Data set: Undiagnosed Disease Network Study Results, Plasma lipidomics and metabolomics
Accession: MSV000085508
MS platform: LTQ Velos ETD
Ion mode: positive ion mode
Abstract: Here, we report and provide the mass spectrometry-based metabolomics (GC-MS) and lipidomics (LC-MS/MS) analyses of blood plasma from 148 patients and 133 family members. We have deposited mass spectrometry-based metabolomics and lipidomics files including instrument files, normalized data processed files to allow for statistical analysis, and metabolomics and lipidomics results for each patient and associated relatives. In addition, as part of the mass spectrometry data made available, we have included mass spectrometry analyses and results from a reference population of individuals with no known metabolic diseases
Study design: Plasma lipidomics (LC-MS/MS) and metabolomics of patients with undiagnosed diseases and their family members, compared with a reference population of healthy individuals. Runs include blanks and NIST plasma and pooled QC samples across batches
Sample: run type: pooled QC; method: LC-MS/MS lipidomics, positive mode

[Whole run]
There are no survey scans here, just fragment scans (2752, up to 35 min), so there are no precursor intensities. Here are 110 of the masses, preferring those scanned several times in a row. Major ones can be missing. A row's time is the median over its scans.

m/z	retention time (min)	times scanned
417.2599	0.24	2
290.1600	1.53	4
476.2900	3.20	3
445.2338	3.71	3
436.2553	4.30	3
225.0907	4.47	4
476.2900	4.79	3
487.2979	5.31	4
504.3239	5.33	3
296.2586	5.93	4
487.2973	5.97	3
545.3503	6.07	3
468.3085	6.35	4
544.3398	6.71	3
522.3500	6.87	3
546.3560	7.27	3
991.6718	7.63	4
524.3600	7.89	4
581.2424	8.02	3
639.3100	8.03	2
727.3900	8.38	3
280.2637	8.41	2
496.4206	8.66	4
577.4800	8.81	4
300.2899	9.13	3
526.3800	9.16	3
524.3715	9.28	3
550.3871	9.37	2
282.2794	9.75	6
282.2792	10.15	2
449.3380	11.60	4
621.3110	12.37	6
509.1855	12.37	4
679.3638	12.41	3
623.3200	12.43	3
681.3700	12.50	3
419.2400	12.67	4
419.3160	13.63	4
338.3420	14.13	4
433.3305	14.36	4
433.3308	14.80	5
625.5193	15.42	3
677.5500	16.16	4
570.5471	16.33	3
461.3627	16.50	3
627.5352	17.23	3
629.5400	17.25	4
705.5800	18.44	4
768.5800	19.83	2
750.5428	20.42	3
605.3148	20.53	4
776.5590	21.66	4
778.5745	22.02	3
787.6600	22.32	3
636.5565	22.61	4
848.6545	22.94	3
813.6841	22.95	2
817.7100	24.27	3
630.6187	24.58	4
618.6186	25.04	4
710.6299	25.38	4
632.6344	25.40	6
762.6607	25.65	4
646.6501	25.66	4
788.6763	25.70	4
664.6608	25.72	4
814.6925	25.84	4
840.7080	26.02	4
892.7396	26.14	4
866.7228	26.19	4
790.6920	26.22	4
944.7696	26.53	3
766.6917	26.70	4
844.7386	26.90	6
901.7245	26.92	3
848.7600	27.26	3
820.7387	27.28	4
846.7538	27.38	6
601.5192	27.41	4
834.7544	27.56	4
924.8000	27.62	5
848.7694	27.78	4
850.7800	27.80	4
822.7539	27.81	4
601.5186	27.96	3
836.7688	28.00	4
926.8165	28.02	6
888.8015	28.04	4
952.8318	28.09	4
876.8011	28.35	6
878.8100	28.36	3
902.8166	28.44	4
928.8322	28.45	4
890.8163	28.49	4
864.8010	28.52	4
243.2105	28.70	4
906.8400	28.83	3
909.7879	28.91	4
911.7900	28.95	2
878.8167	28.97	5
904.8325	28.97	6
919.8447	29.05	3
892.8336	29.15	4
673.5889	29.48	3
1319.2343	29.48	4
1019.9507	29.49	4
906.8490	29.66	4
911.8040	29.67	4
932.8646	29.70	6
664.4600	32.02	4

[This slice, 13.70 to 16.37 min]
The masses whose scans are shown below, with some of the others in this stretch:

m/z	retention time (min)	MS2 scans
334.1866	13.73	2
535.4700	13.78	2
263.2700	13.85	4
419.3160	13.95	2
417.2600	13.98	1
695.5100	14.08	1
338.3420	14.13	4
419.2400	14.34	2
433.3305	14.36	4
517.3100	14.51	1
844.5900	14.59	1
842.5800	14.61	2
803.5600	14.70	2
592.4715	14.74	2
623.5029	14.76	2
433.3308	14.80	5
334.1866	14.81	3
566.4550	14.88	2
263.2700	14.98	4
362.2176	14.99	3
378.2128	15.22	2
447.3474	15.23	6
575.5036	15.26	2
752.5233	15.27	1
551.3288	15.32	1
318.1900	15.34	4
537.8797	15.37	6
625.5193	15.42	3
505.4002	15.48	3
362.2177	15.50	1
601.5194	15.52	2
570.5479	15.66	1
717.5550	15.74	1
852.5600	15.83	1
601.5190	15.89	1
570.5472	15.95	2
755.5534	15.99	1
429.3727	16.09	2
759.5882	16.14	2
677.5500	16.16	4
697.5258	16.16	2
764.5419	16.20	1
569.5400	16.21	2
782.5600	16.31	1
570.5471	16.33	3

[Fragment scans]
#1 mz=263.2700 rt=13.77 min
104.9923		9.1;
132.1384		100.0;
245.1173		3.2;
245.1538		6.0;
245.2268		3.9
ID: Ion formula probably C14H35N2O2+.
Annotated peaks: 132.1384: C7H18NO+

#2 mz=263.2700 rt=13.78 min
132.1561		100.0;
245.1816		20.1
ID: Ion formula probably C14H35N2O2+. A better scan would help confirm this. Some main peaks are unassigned, so the spectrum may be mixed.

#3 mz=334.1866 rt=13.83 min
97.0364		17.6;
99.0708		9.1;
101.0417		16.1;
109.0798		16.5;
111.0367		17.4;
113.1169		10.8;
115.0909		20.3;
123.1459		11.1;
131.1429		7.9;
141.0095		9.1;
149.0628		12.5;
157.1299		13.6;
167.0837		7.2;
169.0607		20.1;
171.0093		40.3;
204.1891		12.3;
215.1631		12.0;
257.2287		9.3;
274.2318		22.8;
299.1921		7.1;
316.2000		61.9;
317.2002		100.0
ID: Low-mass fragments fit 169.0607 C7H9N2O3+, 131.1429 C8H19O+. No formula scored well. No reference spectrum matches.

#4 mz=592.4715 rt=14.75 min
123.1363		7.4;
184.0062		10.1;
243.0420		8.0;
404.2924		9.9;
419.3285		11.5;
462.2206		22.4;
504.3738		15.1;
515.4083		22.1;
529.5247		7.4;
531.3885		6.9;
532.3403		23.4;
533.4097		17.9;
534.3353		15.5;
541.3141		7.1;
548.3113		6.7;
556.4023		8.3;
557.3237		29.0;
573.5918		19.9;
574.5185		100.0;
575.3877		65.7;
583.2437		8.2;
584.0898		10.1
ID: The ion is C32H67NO6P+. A better scan would help confirm this.

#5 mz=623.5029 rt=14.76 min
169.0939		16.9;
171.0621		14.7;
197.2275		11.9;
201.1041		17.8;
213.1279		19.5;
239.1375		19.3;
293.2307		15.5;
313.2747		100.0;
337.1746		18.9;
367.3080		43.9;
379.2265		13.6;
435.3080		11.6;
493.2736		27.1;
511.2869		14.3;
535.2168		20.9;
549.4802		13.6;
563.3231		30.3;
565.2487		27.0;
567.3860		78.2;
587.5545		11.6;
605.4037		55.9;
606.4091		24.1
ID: Ion formula probably C41H67O4+.

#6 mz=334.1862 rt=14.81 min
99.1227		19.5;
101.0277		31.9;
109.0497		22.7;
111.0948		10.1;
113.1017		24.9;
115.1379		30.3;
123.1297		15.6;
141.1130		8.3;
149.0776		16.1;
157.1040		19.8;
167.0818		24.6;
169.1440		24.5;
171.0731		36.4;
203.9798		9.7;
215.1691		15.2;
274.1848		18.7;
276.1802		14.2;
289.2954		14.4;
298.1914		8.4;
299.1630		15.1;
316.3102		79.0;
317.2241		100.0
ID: Low-mass fragments fit 167.0818 C8H11N2O2+, 141.1130 C6H13N4+, 109.0497 C3H9O4+. No formula scored well. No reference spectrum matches.

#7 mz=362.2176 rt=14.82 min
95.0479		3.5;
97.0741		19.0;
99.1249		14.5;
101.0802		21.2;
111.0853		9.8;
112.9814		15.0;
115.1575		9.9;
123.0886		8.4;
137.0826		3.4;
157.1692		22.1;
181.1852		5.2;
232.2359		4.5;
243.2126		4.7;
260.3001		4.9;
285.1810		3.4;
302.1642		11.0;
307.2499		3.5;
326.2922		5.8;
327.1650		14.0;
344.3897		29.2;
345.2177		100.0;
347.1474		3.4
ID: The ion is C17H32NO7+. A better scan would help confirm this.

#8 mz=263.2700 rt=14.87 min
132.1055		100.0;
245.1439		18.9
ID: Ion formula probably C14H35N2O2+. A better scan would help confirm this. Some main peaks are unassigned, so the spectrum may be mixed.

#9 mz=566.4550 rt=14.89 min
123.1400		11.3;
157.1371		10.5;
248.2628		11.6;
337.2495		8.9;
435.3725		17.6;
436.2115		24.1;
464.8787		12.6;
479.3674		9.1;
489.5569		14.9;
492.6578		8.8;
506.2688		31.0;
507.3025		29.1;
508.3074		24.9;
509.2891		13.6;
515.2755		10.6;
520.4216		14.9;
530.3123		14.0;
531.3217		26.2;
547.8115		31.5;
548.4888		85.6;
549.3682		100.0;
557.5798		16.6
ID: The ion is C30H65NO6P+. A better scan would help confirm this.

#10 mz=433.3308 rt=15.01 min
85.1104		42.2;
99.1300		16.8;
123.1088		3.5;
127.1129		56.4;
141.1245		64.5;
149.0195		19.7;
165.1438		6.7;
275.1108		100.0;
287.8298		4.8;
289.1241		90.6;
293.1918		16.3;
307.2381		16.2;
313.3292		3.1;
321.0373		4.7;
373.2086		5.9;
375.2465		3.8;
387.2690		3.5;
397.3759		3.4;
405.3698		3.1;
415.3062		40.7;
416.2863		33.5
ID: Ion formula probably C27H45O4+. A better scan would help confirm this. Some main peaks are unassigned, so the spectrum may be mixed.

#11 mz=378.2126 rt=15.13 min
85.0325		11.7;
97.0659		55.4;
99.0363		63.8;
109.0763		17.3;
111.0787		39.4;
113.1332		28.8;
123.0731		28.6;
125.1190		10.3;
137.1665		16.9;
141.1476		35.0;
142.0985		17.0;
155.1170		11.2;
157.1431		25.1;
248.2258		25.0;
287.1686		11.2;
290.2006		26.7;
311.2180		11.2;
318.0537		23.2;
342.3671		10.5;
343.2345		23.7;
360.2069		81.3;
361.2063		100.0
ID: Low-mass fragments fit 113.1332 C8H17+, 109.0763 C6H9N2+. No formula scored well. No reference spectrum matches.

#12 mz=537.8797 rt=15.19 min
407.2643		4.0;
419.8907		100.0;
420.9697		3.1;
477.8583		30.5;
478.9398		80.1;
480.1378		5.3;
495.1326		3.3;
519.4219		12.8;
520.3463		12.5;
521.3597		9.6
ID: Reads as inorganic or metal-containing ion. A better scan would help confirm this.

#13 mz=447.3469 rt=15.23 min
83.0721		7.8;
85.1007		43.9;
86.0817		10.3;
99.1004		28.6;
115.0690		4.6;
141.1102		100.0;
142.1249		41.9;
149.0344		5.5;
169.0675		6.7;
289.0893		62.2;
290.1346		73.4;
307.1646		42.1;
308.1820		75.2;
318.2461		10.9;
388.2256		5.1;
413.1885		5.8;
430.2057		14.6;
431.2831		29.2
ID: Ion formula probably C28H47O4+. Some main peaks are unassigned, so the spectrum may be mixed.

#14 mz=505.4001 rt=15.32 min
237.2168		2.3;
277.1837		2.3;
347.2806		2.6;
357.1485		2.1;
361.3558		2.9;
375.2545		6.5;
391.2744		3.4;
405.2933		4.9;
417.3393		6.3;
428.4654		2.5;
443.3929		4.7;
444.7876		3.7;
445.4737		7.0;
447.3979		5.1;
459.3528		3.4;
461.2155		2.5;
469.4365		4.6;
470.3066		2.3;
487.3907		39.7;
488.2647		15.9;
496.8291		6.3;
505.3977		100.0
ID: Ion formula probably C30H53N2O4+.
Annotated peaks: 375.2545: C23H35O4+ | 417.3393: C30H43N+• | 487.3907: C30H51N2O3+ (loss of H2O) | 505.3977: C30H53N2O4+ (precursor)

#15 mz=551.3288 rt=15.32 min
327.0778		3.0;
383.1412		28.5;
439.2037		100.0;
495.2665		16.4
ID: [M+H]+ of C34H47O4P; best candidate, uncertain: bis(2,4-ditert-butylphenyl) phenyl phosphate, CC(C)(C)c1ccc(OP(=O)(Oc2ccccc2)Oc2ccc(C(C)(C)C)cc2C(C)(C)C)c(C(C)(C)C)c1.
Ranked candidates for C34H47O4P [M+H]+: bis(2,4-ditert-butylphenyl) phenyl phosphate, CC(C)(C)c1ccc(OP(=O)(Oc2ccccc2)Oc2ccc(C(C)(C)C)cc2C(C)(C)C)c(C(C)(C)C)c1 (0.55) | something else (0.45)
Annotated peaks: 383.1412: C22H24O4P+ | 439.2037: C26H32O4P+ | 495.2665: C30H40O4P+ (loss of C4H8)

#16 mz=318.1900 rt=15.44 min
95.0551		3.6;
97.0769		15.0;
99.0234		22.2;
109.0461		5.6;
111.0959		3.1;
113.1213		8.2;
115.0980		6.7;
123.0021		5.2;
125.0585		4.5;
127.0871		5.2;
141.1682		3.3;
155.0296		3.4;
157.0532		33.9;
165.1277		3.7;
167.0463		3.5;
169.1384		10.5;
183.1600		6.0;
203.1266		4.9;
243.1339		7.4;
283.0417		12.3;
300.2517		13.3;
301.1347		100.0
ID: The ion is C15H28NO6+. A better scan would help confirm this. Some main peaks are unassigned, so the spectrum may be mixed.

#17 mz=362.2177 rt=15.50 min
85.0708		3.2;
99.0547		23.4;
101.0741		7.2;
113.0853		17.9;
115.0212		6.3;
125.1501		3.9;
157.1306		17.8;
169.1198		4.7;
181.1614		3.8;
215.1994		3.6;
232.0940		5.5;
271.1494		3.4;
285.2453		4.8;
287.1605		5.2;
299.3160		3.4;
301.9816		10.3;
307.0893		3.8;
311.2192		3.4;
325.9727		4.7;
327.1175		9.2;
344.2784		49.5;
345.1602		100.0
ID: Ion formula probably C17H32NO7+. A better scan would help confirm this.

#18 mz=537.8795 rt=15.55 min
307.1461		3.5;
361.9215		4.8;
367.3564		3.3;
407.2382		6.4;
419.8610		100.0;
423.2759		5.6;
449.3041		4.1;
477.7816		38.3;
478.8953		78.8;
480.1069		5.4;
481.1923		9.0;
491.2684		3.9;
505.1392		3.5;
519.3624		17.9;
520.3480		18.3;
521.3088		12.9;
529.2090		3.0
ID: Reads as inorganic or metal-containing ion. A better scan would help confirm this.

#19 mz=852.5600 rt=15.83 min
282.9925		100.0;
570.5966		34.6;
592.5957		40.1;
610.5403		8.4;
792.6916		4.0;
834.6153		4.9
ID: Ion formula probably C43H83NO13P+.

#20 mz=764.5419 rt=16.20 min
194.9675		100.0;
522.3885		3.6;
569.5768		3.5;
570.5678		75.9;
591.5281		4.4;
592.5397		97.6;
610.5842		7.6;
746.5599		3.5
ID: Ion formula probably C40H79NO10P+. A better scan would help confirm this.

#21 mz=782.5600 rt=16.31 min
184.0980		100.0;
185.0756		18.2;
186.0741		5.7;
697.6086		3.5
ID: Ion formula probably C44H79NO8P+. The selected precursor is its M+2 isotope peak.

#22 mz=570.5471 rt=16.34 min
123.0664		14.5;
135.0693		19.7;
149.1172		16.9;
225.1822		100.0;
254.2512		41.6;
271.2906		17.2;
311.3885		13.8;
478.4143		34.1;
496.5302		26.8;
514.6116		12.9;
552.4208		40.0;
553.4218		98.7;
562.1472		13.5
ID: Low-mass fragments fit 149.1172 C7H17O3+, 123.0664 C5H7N4+. No formula scored well. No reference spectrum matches.

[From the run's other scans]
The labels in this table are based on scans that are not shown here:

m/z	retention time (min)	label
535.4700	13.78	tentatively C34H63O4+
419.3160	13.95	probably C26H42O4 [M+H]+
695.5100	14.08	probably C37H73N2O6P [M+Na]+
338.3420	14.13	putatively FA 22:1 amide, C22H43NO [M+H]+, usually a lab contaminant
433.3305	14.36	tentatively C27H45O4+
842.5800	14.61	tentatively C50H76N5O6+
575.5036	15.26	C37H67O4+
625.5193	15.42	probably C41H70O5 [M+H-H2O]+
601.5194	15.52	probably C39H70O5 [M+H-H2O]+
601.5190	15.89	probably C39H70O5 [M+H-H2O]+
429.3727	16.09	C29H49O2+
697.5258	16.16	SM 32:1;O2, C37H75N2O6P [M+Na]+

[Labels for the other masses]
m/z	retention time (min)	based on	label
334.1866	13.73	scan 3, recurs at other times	unlabelled (perhaps background, or a peak's tail)
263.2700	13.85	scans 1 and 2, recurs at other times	tentatively C14H35N2O2+ (perhaps background, or a peak's tail)
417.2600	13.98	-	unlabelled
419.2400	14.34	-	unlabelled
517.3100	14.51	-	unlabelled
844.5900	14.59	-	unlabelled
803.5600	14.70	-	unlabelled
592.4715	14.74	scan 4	probably C32H67NO6P+
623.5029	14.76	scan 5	tentatively C41H67O4+
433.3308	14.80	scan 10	tentatively C27H45O4+ (the spectrum may be mixed)
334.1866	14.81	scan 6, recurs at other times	unlabelled (perhaps background, or a peak's tail)
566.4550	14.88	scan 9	probably C30H65NO6P+
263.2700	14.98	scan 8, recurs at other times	tentatively C14H35N2O2+ (the spectrum may be mixed) (perhaps background, or a peak's tail)
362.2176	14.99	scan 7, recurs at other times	probably C17H32NO7+ (perhaps background, or a peak's tail)
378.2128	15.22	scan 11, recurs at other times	unlabelled (perhaps background, or a peak's tail)
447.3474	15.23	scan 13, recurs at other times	tentatively C28H47O4+ (the spectrum may be mixed) (perhaps background, or a peak's tail)
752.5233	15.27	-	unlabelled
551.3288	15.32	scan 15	tentatively bis(2,4-ditert-butylphenyl) phenyl phosphate, C34H47O4P [M+H]+, usually a lab contaminant
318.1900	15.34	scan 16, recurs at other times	probably C15H28NO6+ (the spectrum may be mixed) (perhaps background, or a peak's tail)
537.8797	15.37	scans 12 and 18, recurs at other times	probably an inorganic or metal-containing ion (perhaps background, or a peak's tail)
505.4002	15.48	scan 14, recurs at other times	tentatively C30H53N2O4+ (perhaps background, or a peak's tail)
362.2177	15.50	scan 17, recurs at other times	tentatively C17H32NO7+ (perhaps background, or a peak's tail)
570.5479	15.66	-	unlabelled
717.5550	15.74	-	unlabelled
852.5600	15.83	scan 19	tentatively C43H83NO13P+
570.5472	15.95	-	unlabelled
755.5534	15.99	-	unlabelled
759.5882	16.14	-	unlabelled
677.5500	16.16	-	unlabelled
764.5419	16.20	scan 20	tentatively C40H79NO10P+
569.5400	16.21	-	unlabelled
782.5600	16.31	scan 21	perhaps an isotope peak of C44H79NO8P+
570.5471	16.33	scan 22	unlabelled